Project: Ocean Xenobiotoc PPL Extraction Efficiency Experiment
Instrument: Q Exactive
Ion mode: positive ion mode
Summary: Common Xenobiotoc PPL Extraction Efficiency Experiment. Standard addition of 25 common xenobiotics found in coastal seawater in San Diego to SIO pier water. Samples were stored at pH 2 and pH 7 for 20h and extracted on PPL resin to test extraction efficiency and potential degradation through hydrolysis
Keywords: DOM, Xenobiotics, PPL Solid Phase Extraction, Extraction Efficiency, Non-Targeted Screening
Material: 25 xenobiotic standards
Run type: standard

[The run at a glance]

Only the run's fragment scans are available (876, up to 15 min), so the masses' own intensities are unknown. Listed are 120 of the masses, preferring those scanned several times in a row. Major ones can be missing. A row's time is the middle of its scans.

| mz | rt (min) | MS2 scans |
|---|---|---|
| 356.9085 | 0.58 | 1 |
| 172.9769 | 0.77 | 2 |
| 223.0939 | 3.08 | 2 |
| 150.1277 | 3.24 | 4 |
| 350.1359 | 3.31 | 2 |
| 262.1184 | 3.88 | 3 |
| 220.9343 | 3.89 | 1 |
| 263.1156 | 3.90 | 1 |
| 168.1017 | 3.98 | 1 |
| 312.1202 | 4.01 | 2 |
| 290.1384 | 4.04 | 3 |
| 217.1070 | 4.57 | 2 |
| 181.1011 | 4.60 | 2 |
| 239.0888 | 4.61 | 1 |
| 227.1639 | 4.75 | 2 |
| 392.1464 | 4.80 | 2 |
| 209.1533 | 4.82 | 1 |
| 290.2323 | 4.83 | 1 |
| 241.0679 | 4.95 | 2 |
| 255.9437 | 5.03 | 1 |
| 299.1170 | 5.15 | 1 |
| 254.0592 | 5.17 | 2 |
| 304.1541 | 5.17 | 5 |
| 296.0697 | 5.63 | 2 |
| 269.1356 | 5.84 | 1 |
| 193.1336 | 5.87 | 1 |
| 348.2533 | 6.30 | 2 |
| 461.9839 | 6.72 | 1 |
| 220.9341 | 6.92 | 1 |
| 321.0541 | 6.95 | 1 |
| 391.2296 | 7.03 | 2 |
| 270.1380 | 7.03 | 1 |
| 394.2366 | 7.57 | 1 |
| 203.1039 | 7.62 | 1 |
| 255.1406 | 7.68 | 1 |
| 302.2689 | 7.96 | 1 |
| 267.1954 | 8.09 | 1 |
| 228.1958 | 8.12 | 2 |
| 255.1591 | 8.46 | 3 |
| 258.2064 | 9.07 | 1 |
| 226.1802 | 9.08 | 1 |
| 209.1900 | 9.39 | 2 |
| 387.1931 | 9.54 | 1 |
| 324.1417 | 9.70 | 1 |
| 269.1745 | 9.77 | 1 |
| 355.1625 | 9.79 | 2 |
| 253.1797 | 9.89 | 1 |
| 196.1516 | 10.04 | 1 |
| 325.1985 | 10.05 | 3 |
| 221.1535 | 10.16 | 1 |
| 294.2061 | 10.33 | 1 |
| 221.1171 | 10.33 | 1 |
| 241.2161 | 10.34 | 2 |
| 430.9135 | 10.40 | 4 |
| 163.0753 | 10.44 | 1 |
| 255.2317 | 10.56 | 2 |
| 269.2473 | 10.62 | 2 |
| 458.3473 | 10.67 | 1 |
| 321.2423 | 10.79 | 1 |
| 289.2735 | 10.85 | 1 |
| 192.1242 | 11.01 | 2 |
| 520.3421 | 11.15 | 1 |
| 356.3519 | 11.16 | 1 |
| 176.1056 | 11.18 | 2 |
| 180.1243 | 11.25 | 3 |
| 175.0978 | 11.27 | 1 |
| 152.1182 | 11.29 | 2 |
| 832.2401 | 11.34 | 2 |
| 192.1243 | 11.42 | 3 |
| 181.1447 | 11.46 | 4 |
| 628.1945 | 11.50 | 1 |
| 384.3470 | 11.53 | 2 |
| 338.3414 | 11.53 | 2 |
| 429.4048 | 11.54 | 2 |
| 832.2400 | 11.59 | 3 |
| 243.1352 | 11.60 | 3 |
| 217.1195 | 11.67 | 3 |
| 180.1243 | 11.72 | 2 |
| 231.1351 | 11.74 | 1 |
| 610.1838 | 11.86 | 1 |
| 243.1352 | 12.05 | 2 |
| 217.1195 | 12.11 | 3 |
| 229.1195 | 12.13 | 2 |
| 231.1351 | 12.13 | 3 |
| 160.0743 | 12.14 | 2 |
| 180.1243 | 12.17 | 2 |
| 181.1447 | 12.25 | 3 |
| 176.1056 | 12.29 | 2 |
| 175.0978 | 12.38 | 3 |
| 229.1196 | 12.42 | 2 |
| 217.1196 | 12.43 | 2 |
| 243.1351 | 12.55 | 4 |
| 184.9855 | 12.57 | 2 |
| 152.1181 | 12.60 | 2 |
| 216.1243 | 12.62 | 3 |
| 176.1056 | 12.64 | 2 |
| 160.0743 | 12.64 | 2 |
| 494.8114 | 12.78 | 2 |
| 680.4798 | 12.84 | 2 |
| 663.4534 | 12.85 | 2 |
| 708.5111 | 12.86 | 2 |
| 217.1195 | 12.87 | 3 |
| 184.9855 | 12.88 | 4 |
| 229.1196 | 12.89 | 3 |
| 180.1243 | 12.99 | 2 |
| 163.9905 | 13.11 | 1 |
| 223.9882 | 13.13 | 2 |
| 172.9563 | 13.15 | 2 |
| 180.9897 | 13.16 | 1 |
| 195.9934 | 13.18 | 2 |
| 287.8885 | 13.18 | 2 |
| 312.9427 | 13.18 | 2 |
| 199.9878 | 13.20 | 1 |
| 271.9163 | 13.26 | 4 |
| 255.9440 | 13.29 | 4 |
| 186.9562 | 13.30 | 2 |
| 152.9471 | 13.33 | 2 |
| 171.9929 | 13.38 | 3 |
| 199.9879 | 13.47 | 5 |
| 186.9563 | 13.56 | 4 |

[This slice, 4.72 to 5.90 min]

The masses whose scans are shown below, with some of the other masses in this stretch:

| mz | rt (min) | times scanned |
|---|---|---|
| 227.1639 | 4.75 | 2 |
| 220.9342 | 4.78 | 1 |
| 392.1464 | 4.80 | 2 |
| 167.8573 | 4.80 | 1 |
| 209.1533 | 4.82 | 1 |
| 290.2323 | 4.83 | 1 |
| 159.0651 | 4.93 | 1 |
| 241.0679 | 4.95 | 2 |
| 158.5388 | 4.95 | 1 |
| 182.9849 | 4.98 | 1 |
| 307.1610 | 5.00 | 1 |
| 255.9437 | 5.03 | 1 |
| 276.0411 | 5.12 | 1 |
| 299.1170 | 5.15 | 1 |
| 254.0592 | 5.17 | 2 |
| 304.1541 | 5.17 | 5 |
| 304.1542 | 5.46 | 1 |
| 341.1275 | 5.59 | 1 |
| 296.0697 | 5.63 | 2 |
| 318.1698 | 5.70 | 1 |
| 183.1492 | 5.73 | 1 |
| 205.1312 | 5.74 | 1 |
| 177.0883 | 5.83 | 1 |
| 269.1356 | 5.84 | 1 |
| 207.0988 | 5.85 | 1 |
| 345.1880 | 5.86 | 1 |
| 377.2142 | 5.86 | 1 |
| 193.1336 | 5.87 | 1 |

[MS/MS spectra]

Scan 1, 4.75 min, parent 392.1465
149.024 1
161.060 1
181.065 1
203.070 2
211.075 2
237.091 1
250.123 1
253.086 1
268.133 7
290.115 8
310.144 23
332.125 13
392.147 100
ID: Likely Diacetylmorphine (Heroin), CC(=O)Oc1ccc2c3c1OC1C(OC(C)=O)C=CC4C(C2)N(C)CCC341 (C21H23NO5, [M+Na]+). Confidence 0.81. Class: Morphinans.
Assigned peaks: 149.024 C8H5O3+; 161.060 C10H9O2+; 203.070 C12H11O3+; 211.075 C14H11O2+; 250.123 C17H16NO+; 268.133 C17H18NO2+; 290.115 C17H17NNaO2+; 310.144 C19H20NO3+ (loss of C2H3NaO2); 332.125 C19H19NNaO3+ (loss of C2H4O2); 392.147 C21H23NNaO5+ precursor
Candidates for C21H23NO5 [M+Na]+, with the chance of each: Diacetylmorphine (Heroin), CC(=O)Oc1ccc2c3c1OC1C(OC(C)=O)C=CC4C(C2)N(C)CCC341: 0.81; CC(=O)OC12CCC(=O)C3Oc4c(C)ccc5c4C31CCN(C(C)=O)C2C5: 0.06; COc1ccc2c3c1OC1C(OC(C)=O)=CCC4C(C2)N(C(C)=O)CCC314: 0.03; something else: 0.10

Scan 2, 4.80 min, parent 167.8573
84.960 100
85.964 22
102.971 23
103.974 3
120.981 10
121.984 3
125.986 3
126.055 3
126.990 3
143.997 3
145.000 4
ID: Reads as inorganic or metal-containing ion. Confidence 0.80.

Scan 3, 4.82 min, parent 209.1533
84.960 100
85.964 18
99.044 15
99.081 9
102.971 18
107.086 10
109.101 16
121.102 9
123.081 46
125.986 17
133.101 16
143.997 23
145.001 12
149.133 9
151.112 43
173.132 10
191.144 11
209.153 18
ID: The ion is C13H21O2+. Another ion of the same compound would help confirm this. Some main peaks are unassigned, so the spectrum may be mixed.

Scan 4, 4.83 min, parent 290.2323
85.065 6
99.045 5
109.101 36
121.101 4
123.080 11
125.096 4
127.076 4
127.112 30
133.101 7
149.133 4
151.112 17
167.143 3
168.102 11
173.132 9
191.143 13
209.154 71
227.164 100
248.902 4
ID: Best ion formula, uncertain: C15H32NO4+. Confidence 0.85.
Assigned peaks: 85.065 C5H9O+; 99.045 C5H7O2+; 109.101 C8H13+; 123.080 C8H11O+; 125.096 C8H13O+; 127.076 C7H11O2+; 127.112 C8H15O+; 133.101 C10H13+; 149.133 C11H17+; 151.112 C10H15O+; 173.132 C13H17+; 191.143 C13H19O+; 209.154 C13H21O2+; 227.164 C13H23O3+

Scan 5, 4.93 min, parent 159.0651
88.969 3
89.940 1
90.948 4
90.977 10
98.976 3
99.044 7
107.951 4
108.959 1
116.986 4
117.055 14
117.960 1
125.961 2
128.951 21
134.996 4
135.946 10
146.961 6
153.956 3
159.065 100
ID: Best ion formula, uncertain: C7H11O4+. Possibly formed in the source.

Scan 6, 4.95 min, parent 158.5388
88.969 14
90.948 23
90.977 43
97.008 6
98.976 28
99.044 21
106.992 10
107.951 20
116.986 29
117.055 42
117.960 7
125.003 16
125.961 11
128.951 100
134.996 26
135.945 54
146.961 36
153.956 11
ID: Reads as inorganic or metal-containing ion. Confidence 0.80.

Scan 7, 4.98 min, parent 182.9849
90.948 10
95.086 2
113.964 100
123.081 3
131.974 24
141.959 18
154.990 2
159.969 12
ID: Reads as inorganic or metal-containing ion. Confidence 0.80.

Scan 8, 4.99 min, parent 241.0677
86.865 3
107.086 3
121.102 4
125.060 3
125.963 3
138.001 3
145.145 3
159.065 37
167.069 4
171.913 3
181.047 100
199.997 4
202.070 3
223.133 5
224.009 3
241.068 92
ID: [M+Na]+ of C9H14O6: triacetin, CC(=O)OCC(COC(C)=O)OC(C)=O. Confidence 0.91. Class: Glycerolipids.
Assigned peaks: 159.065 C7H11O4+ (loss of C2H3NaO2); 181.047 C7H10NaO4+ (loss of C2H4O2); 241.068 C9H14NaO6+ precursor
Candidates for C9H14O6 [M+Na]+, with the chance of each: triacetin, CC(=O)OCC(COC(C)=O)OC(C)=O: 0.91; something else: 0.09

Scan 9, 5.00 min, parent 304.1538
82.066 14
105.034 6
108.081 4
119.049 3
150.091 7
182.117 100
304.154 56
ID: C17H21NO4, seen as [M+H]+. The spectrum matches Cocaine, COC(=O)C1C(OC(=O)c2ccccc2)CC2CCC1N2C (MSI level 2). Regioisomers cannot be ruled out by MS2.
Assigned peaks: 82.066 C5H8N+; 105.034 C7H5O+ benzoyl; 108.081 C7H10N+; 119.049 C8H7O+; 150.091 C9H12NO+; 182.117 C10H16NO2+; 304.154 C17H22NO4+ precursor

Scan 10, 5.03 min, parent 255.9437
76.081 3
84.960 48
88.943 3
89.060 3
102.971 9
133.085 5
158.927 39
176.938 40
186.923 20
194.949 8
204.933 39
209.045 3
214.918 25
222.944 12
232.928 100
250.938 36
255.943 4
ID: Reads as inorganic or metal-containing ion. Confidence 0.80.

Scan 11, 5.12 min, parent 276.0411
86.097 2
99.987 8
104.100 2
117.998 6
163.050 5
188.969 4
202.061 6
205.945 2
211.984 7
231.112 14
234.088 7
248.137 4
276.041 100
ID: The ion is C10H11N3NaO3S+. Another ion of the same compound would help confirm this.

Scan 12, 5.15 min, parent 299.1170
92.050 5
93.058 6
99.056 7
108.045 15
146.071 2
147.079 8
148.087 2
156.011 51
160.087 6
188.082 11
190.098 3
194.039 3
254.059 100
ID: Losses from the precursor: C2H7N to 254.059. Ranked ion formulas (unconfirmed): C12H19N4O3S+ 0.75. If right, neutral C12H18N4O3S, [M+H]+. Under C12H19N4O3S+: fragment formulas: 254.059 C10H12N3O3S+, 188.082 C10H10N3O+, 160.087 C9H10N3+, 156.011 C6H6NO2S+, 108.045 C6H6NO+, 99.056 C4H7N2O+, 92.050 C6H6N+.

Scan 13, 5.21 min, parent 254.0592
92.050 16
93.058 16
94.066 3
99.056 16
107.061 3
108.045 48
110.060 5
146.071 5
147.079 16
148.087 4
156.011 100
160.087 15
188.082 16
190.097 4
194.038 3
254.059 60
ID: The ion is C10H12N3O3S+. Confidence 1.00. Class: Benzene and substituted derivatives.
Assigned peaks: 92.050 C6H6N+; 93.058 C6H7N+•; 99.056 C4H7N2O+; 108.045 C6H6NO+; 110.060 C6H8NO+; 146.071 C8H8N3+; 147.079 C8H9N3+•; 156.011 C6H6NO2S+ (loss of C4H6N2O); 160.087 C9H10N3+ (loss of CH2O3S); 188.082 C10H10N3O+ (loss of H2O2S); 254.059 C10H12N3O3S+ precursor

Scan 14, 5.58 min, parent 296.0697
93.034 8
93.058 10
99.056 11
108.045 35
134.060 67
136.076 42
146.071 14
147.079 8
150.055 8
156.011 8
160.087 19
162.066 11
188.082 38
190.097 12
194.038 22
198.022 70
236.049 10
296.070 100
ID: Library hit: Acetyl-sulfamethoxazole; C12H13N3O4S; [M+H]+; c1(S(=O)(=O)Nc2cc(C)on2)ccc(NC(C)=O)cc1.
Assigned peaks: 93.034 C6H5O+; 93.058 C6H7N+•; 99.056 C4H7N2O+; 108.045 C6H6NO+; 134.060 C8H8NO+; 136.076 C8H10NO+; 146.071 C8H8N3+; 147.079 C8H9N3+•; 150.055 C8H8NO2+; 156.011 C6H6NO2S+; 160.087 C9H10N3+; 162.066 C8H8N3O+; 188.082 C10H10N3O+; 190.097 C10H12N3O+; 194.038 C8H8N3OS+; 198.022 C8H8NO3S+ (loss of C4H6N2O); 236.049 C10H10N3O2S+ (loss of C2H4O2); 296.070 C12H14N3O4S+ precursor

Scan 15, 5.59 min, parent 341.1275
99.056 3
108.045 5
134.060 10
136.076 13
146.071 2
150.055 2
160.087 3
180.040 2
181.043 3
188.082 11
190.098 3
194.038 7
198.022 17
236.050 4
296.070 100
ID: Losses from the precursor: C2H7N to 296.070. Small ions: 136.076 C8H10NO+. Ranked ion formulas (unconfirmed): C14H21N4O4S+ 0.32.

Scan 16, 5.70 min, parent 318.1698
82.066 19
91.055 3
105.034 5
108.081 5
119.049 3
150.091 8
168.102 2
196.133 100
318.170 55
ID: [M+H]+ of cocaethylene (C18H23NO4); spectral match. C12CCC(CC(OC(=O)c3ccccc3)C1C(=O)OCC)N2C.
Assigned peaks: 82.066 C5H8N+; 91.055 C7H7+; 105.034 C7H5O+ benzoyl; 108.081 C7H10N+; 119.049 C8H7O+; 150.091 C9H12NO+; 168.102 C9H14NO2+; 196.133 C11H18NO2+; 318.170 C18H24NO4+ precursor

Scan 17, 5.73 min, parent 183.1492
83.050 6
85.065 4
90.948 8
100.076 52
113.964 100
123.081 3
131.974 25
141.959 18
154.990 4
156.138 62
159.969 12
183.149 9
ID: Best ion formula, uncertain: C10H19N2O+. Possibly formed in the source. Some main peaks are unassigned, so the spectrum may be mixed.

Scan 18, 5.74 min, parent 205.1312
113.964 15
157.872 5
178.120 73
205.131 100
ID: Likely formula C10H18N2O ([M+Na]+, ion C10H18N2NaO+). Another ion of the same compound would help confirm this. Confidence 0.88.
Assigned peaks: 178.120 C9H17NNaO+ (loss of HCN); 205.131 C10H18N2NaO+ precursor

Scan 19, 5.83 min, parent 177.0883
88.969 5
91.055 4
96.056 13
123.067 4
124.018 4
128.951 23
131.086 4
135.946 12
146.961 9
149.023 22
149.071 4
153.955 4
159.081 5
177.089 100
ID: Small ions: 96.056 C4H6N3+.

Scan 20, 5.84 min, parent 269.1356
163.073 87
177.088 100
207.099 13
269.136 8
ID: Best ion formula, uncertain: C12H22NaO5+. Another ion of the same compound would help confirm this. Confidence 0.63.
Assigned peaks: 163.073 C8H12NaO2+; 177.088 C9H14NaO2+ (loss of C3H8O3); 207.099 C10H16NaO3+ (loss of C2H6O2); 269.136 C12H22NaO5+ precursor

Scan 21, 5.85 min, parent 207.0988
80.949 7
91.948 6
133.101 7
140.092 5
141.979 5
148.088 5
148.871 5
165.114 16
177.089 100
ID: Losses from the precursor: CH2O to 177.089.

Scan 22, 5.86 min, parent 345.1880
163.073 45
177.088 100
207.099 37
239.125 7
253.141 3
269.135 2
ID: Best ion formula, uncertain: C13H25N6O5+. Another ion of the same compound would help confirm this. Confidence 0.79.
Assigned peaks: 207.099 C7H15N2O5+; 239.125 C9H15N6O2+

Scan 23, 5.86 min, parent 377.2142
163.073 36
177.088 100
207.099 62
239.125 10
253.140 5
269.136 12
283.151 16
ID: C14H28N6O6, [M+H]+, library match (level 2). SMILES COCN(CO)c1nc(N(COC)COC)nc(N(COC)COC)n1.
Assigned peaks: 239.125 C8H19N2O6+; 253.140 C9H21N2O6+; 283.151 C11H19N6O3+

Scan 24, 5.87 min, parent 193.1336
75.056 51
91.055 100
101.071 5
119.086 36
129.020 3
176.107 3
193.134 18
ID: [M+H]+ of C11H16N2O; best candidate, uncertain: 1-methyl-1-(1-phenylpropan-2-yl)urea, CC(Cc1ccccc1)N(C)C(N)=O. Confidence 0.64.
Assigned peaks: 75.056 C2H7N2O+; 91.055 C7H7+; 101.071 C4H9N2O+ (loss of C7H8); 119.086 C9H11+ (loss of C2H6N2O); 193.134 C11H17N2O+ precursor
Candidates for C11H16N2O [M+H]+, with the chance of each: 1-methyl-1-(1-phenylpropan-2-yl)urea, CC(Cc1ccccc1)N(C)C(N)=O: 0.64; something else: 0.36

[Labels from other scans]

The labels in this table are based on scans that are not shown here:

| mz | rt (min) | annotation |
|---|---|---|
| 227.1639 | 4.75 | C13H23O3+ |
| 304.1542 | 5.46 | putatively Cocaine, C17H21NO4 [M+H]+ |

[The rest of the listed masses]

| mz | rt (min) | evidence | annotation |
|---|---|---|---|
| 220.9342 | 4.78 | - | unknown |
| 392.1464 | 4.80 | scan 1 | likely Diacetylmorphine (Heroin), C21H23NO5 [M+Na]+ |
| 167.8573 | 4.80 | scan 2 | probably an inorganic or metal-containing ion |
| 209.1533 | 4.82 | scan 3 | probably C13H21O2+ (the spectrum may be mixed) |
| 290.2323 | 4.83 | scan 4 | tentatively C15H32NO4+ |
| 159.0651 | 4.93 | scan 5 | tentatively C7H11O4+ |
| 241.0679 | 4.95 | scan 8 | triacetin, C9H14O6 [M+Na]+ |
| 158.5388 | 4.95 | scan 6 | probably an inorganic or metal-containing ion |
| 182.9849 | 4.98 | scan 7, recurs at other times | probably an inorganic or metal-containing ion (perhaps background, or a peak's tail) |
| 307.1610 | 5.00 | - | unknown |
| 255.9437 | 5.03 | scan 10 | probably an inorganic or metal-containing ion |
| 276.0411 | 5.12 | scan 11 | probably C10H11N3NaO3S+ |
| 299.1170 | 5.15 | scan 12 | unknown |
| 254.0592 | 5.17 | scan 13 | C10H12N3O3S+ |
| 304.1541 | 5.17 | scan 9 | putatively Cocaine, C17H21NO4 [M+H]+ |
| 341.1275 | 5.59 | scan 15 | unknown |
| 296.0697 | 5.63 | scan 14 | putatively Acetyl-sulfamethoxazole, C12H13N3O4S [M+H]+ |
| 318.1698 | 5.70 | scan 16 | putatively cocaethylene, C18H23NO4 [M+H]+ |
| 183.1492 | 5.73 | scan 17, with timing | probably [M+H]+ of the molecule that gives 205.1312 (C10H18N2O) |
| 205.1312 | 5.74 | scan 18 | probably C10H18N2O [M+Na]+ |
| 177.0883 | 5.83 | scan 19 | unknown |
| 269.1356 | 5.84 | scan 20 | tentatively C12H22NaO5+ |
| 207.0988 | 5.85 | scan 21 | unknown |
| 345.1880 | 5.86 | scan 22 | tentatively C13H25N6O5+ |
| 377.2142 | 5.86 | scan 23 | putatively COCN(CO)c1nc(N(COC)COC)nc(N(COC)COC)n1, C14H28N6O6 [M+H]+, usually a lab contaminant |
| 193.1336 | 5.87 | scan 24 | tentatively 1-methyl-1-(1-phenylpropan-2-yl)urea, C11H16N2O [M+H]+ |

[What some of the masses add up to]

- At 5.74 min, 2 masses probably come from one molecule, C10H18N2O: 205.1312 [M+Na]+ and 183.1492 [M+H]+.